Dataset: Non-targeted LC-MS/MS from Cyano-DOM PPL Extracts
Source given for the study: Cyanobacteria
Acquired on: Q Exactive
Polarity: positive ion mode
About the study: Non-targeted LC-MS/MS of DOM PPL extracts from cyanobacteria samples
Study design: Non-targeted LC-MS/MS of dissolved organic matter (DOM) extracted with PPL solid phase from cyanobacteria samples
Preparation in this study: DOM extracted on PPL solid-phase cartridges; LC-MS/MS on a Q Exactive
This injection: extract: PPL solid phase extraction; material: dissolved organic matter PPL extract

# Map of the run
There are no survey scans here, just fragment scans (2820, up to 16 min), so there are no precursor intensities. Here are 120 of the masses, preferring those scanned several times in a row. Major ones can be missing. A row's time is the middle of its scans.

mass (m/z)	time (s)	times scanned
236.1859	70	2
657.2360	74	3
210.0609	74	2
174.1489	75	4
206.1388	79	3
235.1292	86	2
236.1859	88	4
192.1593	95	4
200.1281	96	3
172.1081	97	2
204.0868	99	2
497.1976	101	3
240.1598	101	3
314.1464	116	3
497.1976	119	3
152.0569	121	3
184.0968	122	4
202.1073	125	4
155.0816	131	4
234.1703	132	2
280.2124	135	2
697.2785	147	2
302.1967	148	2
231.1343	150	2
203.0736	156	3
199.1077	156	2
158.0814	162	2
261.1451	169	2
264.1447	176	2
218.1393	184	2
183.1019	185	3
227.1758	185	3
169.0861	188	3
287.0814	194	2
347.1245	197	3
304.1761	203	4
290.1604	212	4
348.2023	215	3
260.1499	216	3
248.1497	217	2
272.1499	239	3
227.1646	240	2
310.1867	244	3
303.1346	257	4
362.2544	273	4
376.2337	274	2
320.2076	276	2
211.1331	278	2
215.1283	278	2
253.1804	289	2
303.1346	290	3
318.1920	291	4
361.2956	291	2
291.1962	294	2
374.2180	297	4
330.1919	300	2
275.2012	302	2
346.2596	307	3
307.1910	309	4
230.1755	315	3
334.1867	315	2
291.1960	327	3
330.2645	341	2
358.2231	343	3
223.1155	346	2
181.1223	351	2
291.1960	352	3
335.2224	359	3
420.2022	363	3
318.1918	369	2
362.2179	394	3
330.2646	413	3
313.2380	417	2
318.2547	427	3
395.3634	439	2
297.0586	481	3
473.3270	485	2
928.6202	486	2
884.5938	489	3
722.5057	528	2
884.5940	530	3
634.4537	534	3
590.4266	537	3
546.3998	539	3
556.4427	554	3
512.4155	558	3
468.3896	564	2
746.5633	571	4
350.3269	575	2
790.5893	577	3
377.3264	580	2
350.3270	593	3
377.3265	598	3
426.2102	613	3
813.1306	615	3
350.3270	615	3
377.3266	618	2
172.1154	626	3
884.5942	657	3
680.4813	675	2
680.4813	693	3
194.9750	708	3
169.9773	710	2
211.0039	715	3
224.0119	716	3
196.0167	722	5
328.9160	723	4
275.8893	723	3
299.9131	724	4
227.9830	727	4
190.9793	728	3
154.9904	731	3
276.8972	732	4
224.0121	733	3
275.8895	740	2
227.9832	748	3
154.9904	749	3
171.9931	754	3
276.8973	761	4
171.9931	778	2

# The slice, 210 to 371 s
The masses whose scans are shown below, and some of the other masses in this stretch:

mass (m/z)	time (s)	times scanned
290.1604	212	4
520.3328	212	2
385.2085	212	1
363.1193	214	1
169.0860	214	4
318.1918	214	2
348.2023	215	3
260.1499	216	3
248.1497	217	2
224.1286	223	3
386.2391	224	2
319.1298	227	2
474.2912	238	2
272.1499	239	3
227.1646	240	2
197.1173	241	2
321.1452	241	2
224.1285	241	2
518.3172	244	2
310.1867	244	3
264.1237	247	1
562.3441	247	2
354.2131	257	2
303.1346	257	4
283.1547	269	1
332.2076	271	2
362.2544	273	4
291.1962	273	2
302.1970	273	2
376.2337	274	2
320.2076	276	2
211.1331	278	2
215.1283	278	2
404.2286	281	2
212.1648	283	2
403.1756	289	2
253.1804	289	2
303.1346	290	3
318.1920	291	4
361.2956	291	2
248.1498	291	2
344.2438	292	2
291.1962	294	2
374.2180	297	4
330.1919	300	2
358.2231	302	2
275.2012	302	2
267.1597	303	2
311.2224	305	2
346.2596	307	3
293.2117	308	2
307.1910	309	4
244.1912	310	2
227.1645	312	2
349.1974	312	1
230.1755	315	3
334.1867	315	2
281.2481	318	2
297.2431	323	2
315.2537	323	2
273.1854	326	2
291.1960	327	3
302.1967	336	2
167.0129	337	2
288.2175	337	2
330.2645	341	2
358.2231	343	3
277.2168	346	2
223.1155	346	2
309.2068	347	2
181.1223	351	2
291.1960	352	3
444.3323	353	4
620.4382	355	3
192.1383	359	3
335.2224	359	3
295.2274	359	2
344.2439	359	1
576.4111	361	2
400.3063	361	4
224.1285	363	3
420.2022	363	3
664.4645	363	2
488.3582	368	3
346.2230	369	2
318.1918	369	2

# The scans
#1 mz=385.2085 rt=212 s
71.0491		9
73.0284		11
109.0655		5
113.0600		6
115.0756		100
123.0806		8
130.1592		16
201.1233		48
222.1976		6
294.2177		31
Fragments with one fitting formula: 130.1592 C8H20N+, 109.0655 C7H9O+, 73.0284 C3H5O2+. Tentative formulas, best first: C17H29N4O6+, score 0.10. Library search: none.

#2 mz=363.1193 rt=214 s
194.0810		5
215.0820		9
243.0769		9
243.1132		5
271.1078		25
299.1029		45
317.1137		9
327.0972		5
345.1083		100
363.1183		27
Ion C17H19N2O7+, likely [M+H]+ of C17H18N2O7; structure open.
Assigned peaks: 363.1183 precursor | 345.1083 C17H17N2O6+ (loss of H2O) | 327.0972 C17H15N2O5+ (loss of 2 H2O) | 317.1137 C16H17N2O5+ (loss of CH2O2) | 299.1029 C16H15N2O4+ (loss of CH2O2 + H2O) | 271.1078 C15H15N2O3+ (loss of C2H4O4) | 243.1132 C14H15N2O2+ (loss of C3H4O5) | 243.0769 C13H11N2O3+ (loss of C4H8O4) | 215.0820 C12H11N2O2+ (loss of C5H8O5) | 194.0810 C10H12NO3+ (loss of C7H7NO4)

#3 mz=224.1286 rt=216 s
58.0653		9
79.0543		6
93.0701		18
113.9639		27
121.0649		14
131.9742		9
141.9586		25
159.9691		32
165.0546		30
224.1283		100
Ion formula C12H18NO3+; adduct and structure open. A better scan would help confirm this.

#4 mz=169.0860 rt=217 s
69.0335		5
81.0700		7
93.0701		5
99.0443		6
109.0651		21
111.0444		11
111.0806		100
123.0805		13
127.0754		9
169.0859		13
Ion formula C9H13O3+; adduct and structure open. A better scan would help confirm this.
Assigned peaks: 169.0859 precursor | 127.0754 C7H11O2+ (loss of C2H2O) | 123.0805 C8H11O+ (loss of CH2O2) | 111.0806 C7H11O+ (loss of C2H2O2) | 111.0444 C6H7O2+ (loss of C3H6O) | 109.0651 C7H9O+ (loss of C2H4O2) | 99.0443 C5H7O2+ (loss of C4H6O) | 93.0701 C7H9+ (loss of C2H4O3) | 81.0700 C6H9+ (loss of C3H4O3) | 69.0335 C4H5O+ (loss of C5H8O2)

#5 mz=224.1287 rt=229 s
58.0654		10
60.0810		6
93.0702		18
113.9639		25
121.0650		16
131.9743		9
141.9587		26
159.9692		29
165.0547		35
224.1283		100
Ion formula C12H18NO3+; adduct and structure open. A better scan would help confirm this.

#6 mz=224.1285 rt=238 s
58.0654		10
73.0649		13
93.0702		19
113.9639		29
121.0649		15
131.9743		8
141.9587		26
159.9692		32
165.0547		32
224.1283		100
Ion formula C12H18NO3+; adduct and structure open.

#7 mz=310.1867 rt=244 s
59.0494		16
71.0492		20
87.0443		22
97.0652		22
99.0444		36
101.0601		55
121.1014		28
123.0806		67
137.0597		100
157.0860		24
Ion C13H28NO7+, likely [M+NH4]+ of C13H24O7; structure open.
Assigned peaks: 157.0860 C8H13O3+ | 137.0597 C8H9O2+ | 123.0806 C8H11O+ | 121.1014 C9H13+ | 101.0601 C5H9O2+ | 99.0444 C5H7O2+ | 97.0652 C6H9O+ | 87.0443 C4H7O2+ | 71.0492 C4H7O+ | 59.0494 C3H7O+

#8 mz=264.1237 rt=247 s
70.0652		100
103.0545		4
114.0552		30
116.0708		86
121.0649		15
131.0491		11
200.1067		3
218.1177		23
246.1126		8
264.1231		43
[M+H]+ of C14H17NO4; best candidate, uncertain: O=C(O)C1CCCN1C(=O)C(O)Cc1ccccc1. Likely class: Carboxylic acids and derivatives.
Structure candidates for C14H17NO4 [M+H]+, most likely first: 0.63 O=C(O)C1CCCN1C(=O)C(O)Cc1ccccc1 | 0.37 not listed
Assigned peaks: 264.1231 precursor | 246.1126 C14H16NO3+ (loss of H2O) | 218.1177 C13H16NO2+ (loss of CH2O2) | 131.0491 C9H7O+ (loss of C5H11NO3) | 121.0649 C8H9O+ (loss of C6H9NO3) | 116.0708 C5H10NO2+ (loss of C9H8O2) | 114.0552 C5H8NO2+ (loss of C9H10O2) | 70.0652 C4H8N+ (loss of C10H10O4)

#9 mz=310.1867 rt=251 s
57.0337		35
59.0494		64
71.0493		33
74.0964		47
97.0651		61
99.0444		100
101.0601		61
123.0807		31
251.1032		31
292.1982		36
Tentative composition C13H28NO7+.
Assigned peaks: 123.0807 C8H11O+ | 101.0601 C5H9O2+ | 99.0444 C5H7O2+ | 97.0651 C6H9O+ | 71.0493 C4H7O+ | 59.0494 C3H7O+ | 57.0337 C3H5O+

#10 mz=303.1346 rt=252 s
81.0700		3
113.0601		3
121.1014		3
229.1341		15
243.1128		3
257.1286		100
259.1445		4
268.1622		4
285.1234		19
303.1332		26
Ion C16H19N2O4+, likely [M+H]+ of C16H18N2O4; structure open.
Structure candidates for C16H18N2O4 [M+H]+, most likely first: 0.10 C=CC1=C(C)C(=CC2=C(C)C(CCC(=O)O)C(=O)N2)NC1=O | 0.07 CCC1=C(C)C(=O)NC1=CC1=NC(=O)C(CCC(=O)O)=C1C (in silico) | 0.83 not listed
Assigned peaks: 303.1332 precursor | 285.1234 C16H17N2O3+ (loss of H2O) | 257.1286 C15H17N2O2+ (loss of CH2O2) | 229.1341 C14H17N2O+ (loss of C2H2O3)

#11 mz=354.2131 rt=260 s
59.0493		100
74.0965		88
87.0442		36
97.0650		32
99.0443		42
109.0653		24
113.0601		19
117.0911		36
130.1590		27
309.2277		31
Ion formula C15H32NO8+; adduct and structure open. A better scan would help confirm this.
Assigned peaks: 117.0911 C6H13O2+ | 113.0601 C6H9O2+ | 109.0653 C7H9O+ | 99.0443 C5H7O2+ | 97.0650 C6H9O+ | 87.0442 C4H7O2+ | 59.0493 C3H7O+

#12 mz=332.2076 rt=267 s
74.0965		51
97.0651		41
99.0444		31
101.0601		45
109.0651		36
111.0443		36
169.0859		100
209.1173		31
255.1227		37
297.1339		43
Ion formula C16H30NO6+; adduct and structure open. A better scan would help confirm this.
Assigned peaks: 255.1227 C13H19O5+ | 169.0859 C9H13O3+ (loss of C7H17NO3) | 111.0443 C6H7O2+ | 109.0651 C7H9O+ | 101.0601 C5H9O2+ | 99.0444 C5H7O2+ | 97.0651 C6H9O+

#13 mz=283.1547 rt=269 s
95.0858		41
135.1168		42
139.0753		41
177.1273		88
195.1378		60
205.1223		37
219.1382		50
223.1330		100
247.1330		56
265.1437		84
Ion C15H23O5+, likely [M+H]+ of C15H22O5; structure open.
Assigned peaks: 265.1437 C15H21O4+ (loss of H2O) | 247.1330 C15H19O3+ (loss of 2 H2O) | 223.1330 C13H19O3+ (loss of C2H4O2) | 219.1382 C14H19O2+ (loss of CH2O2 + H2O) | 205.1223 C13H17O2+ (loss of C2H6O3) | 195.1378 C12H19O2+ (loss of C3H4O3) | 177.1273 C12H17O+ (loss of C3H6O4) | 139.0753 C8H11O2+ (loss of C7H12O3) | 135.1168 C10H15+ (loss of C5H8O5) | 95.0858 C7H11+ (loss of C8H12O5)

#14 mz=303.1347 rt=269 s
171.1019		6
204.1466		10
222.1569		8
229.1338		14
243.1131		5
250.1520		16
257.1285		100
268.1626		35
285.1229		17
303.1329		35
Tentative composition C16H19N2O4+. This spectrum alone may not be enough to confirm it.
Assigned peaks: 303.1329 precursor | 285.1229 C16H17N2O3+ (loss of H2O) | 257.1285 C15H17N2O2+ (loss of CH2O2) | 243.1131 C14H15N2O2+ (loss of C2H4O2) | 229.1338 C14H17N2O+ (loss of C2H2O3) | 171.1019 C9H15O3+ (loss of C7H4N2O)

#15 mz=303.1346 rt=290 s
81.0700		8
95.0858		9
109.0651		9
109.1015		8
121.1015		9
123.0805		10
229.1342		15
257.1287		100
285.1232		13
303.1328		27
Ion C16H19N2O4+, likely [M+H]+ of C16H18N2O4; structure open. A better scan would help confirm this.
Assigned peaks: 303.1328 precursor | 285.1232 C16H17N2O3+ (loss of H2O) | 257.1287 C15H17N2O2+ (loss of CH2O2) | 229.1342 C14H17N2O+ (loss of C2H2O3) | 123.0805 C8H11O+ (loss of C8H8N2O3) | 121.1015 C9H13+ (loss of C7H6N2O4) | 109.1015 C8H13+ (loss of C8H6N2O4) | 109.0651 C7H9O+ (loss of C9H10N2O3) | 95.0858 C7H11+ | 81.0700 C6H9+

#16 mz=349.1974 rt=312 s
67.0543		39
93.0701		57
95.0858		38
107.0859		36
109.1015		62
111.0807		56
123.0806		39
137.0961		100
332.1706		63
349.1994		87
Ion C18H30NaO5+, likely [M+Na]+ of C18H30O5; structure open. This ion alone may not settle the call.
Assigned peaks: 349.1994 precursor | 137.0961 C9H13O+ | 123.0806 C8H11O+ | 111.0807 C7H11O+ | 109.1015 C8H13+ | 107.0859 C8H11+ | 95.0858 C7H11+ | 93.0701 C7H9+ | 67.0543 C5H7+

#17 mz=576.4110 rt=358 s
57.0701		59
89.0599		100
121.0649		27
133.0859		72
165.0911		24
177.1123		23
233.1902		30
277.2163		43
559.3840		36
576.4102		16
Ion formula C30H58NO9+; adduct and structure open.
Assigned peaks: 576.4102 precursor | 559.3840 C30H55O9+ (loss of NH3) | 277.2163 C18H29O2+ | 233.1902 C16H25O+ | 177.1123 C8H17O4+ | 165.0911 C10H13O2+ | 133.0859 C6H13O3+ | 121.0649 C8H9O+ | 89.0599 C4H9O2+ | 57.0701 C4H9+

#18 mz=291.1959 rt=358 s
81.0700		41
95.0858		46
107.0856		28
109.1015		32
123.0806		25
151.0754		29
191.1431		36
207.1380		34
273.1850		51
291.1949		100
Ion formula C18H27O3+; adduct and structure open.
Assigned peaks: 291.1949 precursor | 273.1850 C18H25O2+ (loss of H2O) | 207.1380 C13H19O2+ (loss of C5H8O) | 191.1431 C13H19O+ (loss of C5H8O2) | 151.0754 C9H11O2+ (loss of C9H16O) | 123.0806 C8H11O+ (loss of C10H16O2) | 109.1015 C8H13+ (loss of C10H14O3) | 107.0856 C8H11+ (loss of C10H16O3) | 95.0858 C7H11+ (loss of C11H16O3) | 81.0700 C6H9+

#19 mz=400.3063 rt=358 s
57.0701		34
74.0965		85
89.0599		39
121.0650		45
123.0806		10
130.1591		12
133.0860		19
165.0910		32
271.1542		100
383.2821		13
Ion formula C22H42NO5+; adduct and structure open. Likely class: Benzene and substituted derivatives.
Assigned peaks: 383.2821 C22H39O5+ (loss of NH3) | 271.1542 C14H23O5+ (loss of C8H19N) | 165.0910 C10H13O2+ | 123.0806 C8H11O+ | 121.0650 C8H9O+ | 57.0701 C4H9+

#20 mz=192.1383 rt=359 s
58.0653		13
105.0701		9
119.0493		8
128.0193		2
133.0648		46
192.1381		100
Ion formula C12H18NO+; adduct and structure open.
Assigned peaks: 192.1381 precursor | 133.0648 C9H9O+ (loss of C3H9N) | 119.0493 C8H7O+ (loss of C4H11N) | 105.0701 C8H9+ (loss of C4H9NO) | 58.0653 C3H8N+ (loss of C9H10O)

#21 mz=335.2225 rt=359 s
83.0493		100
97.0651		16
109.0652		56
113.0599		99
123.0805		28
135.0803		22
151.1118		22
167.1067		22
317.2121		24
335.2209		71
Ion formula C20H31O4+; adduct and structure open.
Assigned peaks: 335.2209 precursor | 317.2121 C20H29O3+ (loss of H2O) | 167.1067 C10H15O2+ (loss of C10H16O2) | 151.1118 C10H15O+ (loss of C10H16O3) | 135.0803 C9H11O+ | 123.0805 C8H11O+ | 113.0599 C6H9O2+ | 109.0652 C7H9O+ | 97.0651 C6H9O+ | 83.0493 C5H7O+

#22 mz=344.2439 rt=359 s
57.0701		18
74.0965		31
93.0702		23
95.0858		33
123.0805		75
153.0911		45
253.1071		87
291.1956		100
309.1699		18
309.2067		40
Ion formula C18H34NO5+; adduct and structure open.
Assigned peaks: 309.2067 C18H29O4+ (loss of H2O + NH3) | 291.1956 C18H27O3+ (loss of 2 H2O + NH3) | 153.0911 C9H13O2+ (loss of C9H21NO3) | 123.0805 C8H11O+ | 95.0858 C7H11+ | 93.0702 C7H9+ | 57.0701 C4H9+

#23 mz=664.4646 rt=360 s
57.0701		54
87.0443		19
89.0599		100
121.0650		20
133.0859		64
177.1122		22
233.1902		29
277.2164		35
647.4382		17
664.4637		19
Ion formula C34H66NO11+; adduct and structure open. Likely class: Benzene and substituted derivatives.
Assigned peaks: 664.4637 precursor | 647.4382 C34H63O11+ (loss of NH3) | 277.2164 C18H29O2+ | 233.1902 C16H25O+ | 177.1122 C8H17O4+ | 133.0859 C6H13O3+ | 121.0650 C8H9O+ | 89.0599 C4H9O2+ | 87.0443 C4H7O2+ | 57.0701 C4H9+

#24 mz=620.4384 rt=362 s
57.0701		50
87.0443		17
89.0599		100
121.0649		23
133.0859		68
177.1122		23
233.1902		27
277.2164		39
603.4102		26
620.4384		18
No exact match. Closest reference: Nonoxynol-9, CCCCCCCCCc1ccc(OCCOCCOCCOCCOCCOCCOCCOCCOCCO)cc1 ([M+NH4]+ 634.4525), shifted by -14.0157 (-CH2). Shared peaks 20, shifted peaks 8. So [M+NH4]+ of C32H58O10. Suggests one CH2 fewer (demethylated form or lower homolog). The scaffold is a hypothesis.
Assigned peaks: 620.4384 precursor | 603.4102 C32H59O10+ (loss of NH3) | 277.2164 C18H29O2+ | 233.1902 C16H25O+ | 177.1122 C8H17O4+ | 133.0859 C6H13O3+ | 121.0649 C8H9O+ | 89.0599 C4H9O2+ | 87.0443 C4H7O2+ | 57.0701 C4H9+

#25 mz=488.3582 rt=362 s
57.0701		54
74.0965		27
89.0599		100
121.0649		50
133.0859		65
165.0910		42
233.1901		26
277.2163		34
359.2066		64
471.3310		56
Ion formula C26H50NO7+; adduct and structure open. Likely class: Benzene and substituted derivatives.
Assigned peaks: 471.3310 C26H47O7+ (loss of NH3) | 359.2066 C18H31O7+ (loss of C8H19N) | 233.1901 C16H25O+ | 165.0910 C10H13O2+ | 121.0649 C8H9O+ | 57.0701 C4H9+

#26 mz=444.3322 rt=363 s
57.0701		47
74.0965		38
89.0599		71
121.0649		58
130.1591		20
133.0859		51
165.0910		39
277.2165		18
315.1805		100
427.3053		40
Ion formula C24H46NO6+; adduct and structure open. Likely class: Benzene and substituted derivatives.
Assigned peaks: 427.3053 C24H43O6+ (loss of NH3) | 315.1805 C16H27O6+ (loss of C8H19N) | 165.0910 C10H13O2+ | 121.0649 C8H9O+ | 57.0701 C4H9+

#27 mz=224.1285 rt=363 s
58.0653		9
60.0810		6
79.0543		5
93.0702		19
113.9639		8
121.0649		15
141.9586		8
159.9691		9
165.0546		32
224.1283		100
Ion formula C12H18NO3+; adduct and structure open.
Assigned peaks: 224.1283 precursor | 165.0546 C9H9O3+ (loss of C3H9N) | 121.0649 C8H9O+ (loss of C4H9NO2) | 93.0702 C7H9+ (loss of C5H9NO3) | 79.0543 C6H7+ (loss of C6H11NO3) | 60.0810 C3H10N+ (loss of C9H8O3) | 58.0653 C3H8N+ (loss of C9H10O3)

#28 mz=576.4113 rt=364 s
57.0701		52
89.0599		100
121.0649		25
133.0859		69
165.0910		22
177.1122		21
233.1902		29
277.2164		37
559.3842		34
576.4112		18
Ion formula C30H58NO9+; adduct and structure open.
Assigned peaks: 576.4112 precursor | 559.3842 C30H55O9+ (loss of NH3) | 277.2164 C18H29O2+ | 233.1902 C16H25O+ | 177.1122 C8H17O4+ | 165.0910 C10H13O2+ | 133.0859 C6H13O3+ | 121.0649 C8H9O+ | 89.0599 C4H9O2+ | 57.0701 C4H9+

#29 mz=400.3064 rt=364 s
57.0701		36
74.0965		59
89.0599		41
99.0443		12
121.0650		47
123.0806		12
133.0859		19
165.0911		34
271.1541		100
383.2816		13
Ion formula C22H42NO5+; adduct and structure open. Likely class: Benzene and substituted derivatives.
Assigned peaks: 383.2816 C22H39O5+ (loss of NH3) | 271.1541 C14H23O5+ (loss of C8H19N) | 165.0911 C10H13O2+ | 123.0806 C8H11O+ | 121.0650 C8H9O+ | 99.0443 C5H7O2+ | 57.0701 C4H9+

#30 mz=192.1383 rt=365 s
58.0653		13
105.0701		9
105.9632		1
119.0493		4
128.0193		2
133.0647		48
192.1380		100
Ion formula C12H18NO+; adduct and structure open.
Assigned peaks: 192.1380 precursor | 133.0647 C9H9O+ (loss of C3H9N) | 119.0493 C8H7O+ (loss of C4H11N) | 105.0701 C8H9+ (loss of C4H9NO) | 58.0653 C3H8N+ (loss of C9H10O)

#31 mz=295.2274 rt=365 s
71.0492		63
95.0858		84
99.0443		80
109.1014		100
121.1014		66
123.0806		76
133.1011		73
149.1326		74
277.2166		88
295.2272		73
Ion formula C18H31O3+; adduct and structure open.
Assigned peaks: 295.2272 precursor | 277.2166 C18H29O2+ (loss of H2O) | 149.1326 C11H17+ (loss of C7H14O3) | 133.1011 C10H13+ (loss of C8H18O3) | 123.0806 C8H11O+ (loss of C10H20O2) | 121.1014 C9H13+ (loss of C9H18O3) | 109.1014 C8H13+ (loss of C10H18O3) | 99.0443 C5H7O2+ (loss of C13H24O) | 95.0858 C7H11+ | 71.0492 C4H7O+

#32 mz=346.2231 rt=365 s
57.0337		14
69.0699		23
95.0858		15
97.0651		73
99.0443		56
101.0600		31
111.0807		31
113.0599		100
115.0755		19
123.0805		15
Ion formula C17H32NO6+; adduct and structure open.
Assigned peaks: 123.0805 C8H11O+ | 115.0755 C6H11O2+ | 113.0599 C6H9O2+ | 111.0807 C7H11O+ | 101.0600 C5H9O2+ | 99.0443 C5H7O2+ | 97.0651 C6H9O+ | 95.0858 C7H11+ | 69.0699 C5H9+ | 57.0337 C3H5O+

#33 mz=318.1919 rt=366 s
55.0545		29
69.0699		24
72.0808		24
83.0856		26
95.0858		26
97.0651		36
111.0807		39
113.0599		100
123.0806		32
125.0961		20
Ion formula C15H28NO6+; adduct and structure open.
Assigned peaks: 125.0961 C8H13O+ (loss of C7H15NO5) | 123.0806 C8H11O+ (loss of C7H17NO5) | 113.0599 C6H9O2+ | 111.0807 C7H11O+ | 97.0651 C6H9O+ | 95.0858 C7H11+ | 83.0856 C6H11+ | 69.0699 C5H9+ | 55.0545 C4H7+

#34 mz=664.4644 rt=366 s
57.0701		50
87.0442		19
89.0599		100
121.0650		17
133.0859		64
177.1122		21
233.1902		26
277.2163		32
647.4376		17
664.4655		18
Ion formula C34H66NO11+; adduct and structure open. Likely class: Benzene and substituted derivatives.
Assigned peaks: 664.4655 precursor | 647.4376 C34H63O11+ (loss of NH3) | 277.2163 C18H29O2+ | 233.1902 C16H25O+ | 177.1122 C8H17O4+ | 133.0859 C6H13O3+ | 121.0650 C8H9O+ | 89.0599 C4H9O2+ | 87.0442 C4H7O2+ | 57.0701 C4H9+

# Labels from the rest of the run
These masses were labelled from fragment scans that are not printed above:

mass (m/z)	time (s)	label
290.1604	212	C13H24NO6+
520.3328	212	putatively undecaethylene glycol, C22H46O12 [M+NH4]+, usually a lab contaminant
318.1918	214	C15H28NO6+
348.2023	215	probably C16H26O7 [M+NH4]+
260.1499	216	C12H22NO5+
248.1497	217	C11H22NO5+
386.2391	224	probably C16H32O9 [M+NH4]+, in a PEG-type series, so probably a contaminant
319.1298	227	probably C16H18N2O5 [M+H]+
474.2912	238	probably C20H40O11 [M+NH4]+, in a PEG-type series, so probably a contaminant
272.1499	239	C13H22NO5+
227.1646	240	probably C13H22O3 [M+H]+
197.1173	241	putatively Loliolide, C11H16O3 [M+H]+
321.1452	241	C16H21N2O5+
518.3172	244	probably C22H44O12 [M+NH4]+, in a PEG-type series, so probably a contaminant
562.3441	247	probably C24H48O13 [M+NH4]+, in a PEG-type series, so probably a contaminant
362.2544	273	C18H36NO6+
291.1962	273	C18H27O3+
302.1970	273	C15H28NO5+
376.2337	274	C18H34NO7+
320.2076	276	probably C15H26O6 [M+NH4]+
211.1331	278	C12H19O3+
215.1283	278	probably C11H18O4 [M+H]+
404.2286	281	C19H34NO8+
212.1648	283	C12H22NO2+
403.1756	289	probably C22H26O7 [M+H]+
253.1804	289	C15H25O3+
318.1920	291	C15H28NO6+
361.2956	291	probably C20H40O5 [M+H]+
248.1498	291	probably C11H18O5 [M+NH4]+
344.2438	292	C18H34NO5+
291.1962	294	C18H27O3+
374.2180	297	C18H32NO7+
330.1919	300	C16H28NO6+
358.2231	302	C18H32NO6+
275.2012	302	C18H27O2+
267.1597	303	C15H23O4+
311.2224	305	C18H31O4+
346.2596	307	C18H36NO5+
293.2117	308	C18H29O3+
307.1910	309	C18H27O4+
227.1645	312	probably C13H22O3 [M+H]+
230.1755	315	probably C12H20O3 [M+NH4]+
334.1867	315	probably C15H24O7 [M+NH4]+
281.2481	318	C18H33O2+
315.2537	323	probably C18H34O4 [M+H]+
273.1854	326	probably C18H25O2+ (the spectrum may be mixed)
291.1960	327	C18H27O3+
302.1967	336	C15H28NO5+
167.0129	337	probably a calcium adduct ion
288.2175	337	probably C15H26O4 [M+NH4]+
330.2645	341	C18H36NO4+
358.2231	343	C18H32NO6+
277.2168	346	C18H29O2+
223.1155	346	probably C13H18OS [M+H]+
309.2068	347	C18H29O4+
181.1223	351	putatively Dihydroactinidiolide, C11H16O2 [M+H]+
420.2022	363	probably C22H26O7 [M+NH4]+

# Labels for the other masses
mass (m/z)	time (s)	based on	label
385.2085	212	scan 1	no label
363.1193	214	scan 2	probably C17H18N2O7 [M+H]+
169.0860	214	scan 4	probably C9H13O3+
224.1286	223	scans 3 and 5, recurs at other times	probably C12H18NO3+ (perhaps background, or a peak's tail)
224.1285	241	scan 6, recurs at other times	probably C12H18NO3+ (perhaps background, or a peak's tail)
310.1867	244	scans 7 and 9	probably C13H24O7 [M+NH4]+
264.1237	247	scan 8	tentatively O=C(O)C1CCCN1C(=O)C(O)Cc1ccccc1, C14H17NO4 [M+H]+
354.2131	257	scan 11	probably C15H32NO8+
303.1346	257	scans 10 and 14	probably C16H18N2O4 [M+H]+
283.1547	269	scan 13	probably C15H22O5 [M+H]+
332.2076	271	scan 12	probably C16H30NO6+
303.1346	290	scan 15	probably C16H18N2O4 [M+H]+
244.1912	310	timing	probably [M+NH4]+ of the molecule that gives 227.1645 (C13H22O3)
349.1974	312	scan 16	probably C18H30O5 [M+Na]+
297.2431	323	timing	probably [M+H-H2O]+ of the molecule that gives 315.2537 (C18H34O4)
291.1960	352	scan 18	C18H27O3+
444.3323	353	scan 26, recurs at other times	C24H46NO6+ (perhaps background, or a peak's tail)
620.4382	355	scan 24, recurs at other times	probably C32H58O10 [M+NH4]+ (perhaps background, or a peak's tail)
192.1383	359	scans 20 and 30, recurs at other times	C12H18NO+ (perhaps background, or a peak's tail)
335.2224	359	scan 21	C20H31O4+
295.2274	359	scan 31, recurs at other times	C18H31O3+ (perhaps background, or a peak's tail)
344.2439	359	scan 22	C18H34NO5+
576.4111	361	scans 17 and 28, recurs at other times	C30H58NO9+ (perhaps background, or a peak's tail)
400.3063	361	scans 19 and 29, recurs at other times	C22H42NO5+ (perhaps background, or a peak's tail)
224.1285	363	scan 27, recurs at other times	C12H18NO3+ (perhaps background, or a peak's tail)
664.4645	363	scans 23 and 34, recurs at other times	C34H66NO11+ (perhaps background, or a peak's tail)
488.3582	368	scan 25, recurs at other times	C26H50NO7+ (perhaps background, or a peak's tail)
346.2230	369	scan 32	C17H32NO6+
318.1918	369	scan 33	C15H28NO6+

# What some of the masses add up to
- At 312 s, 2 masses probably come from one molecule, C13H22O3: 227.1645 [M+H]+ and 244.1912 [M+NH4]+.
- At 323 s, 2 masses probably come from one molecule, C18H34O4: 315.2537 [M+H]+ and 297.2431 [M+H-H2O]+.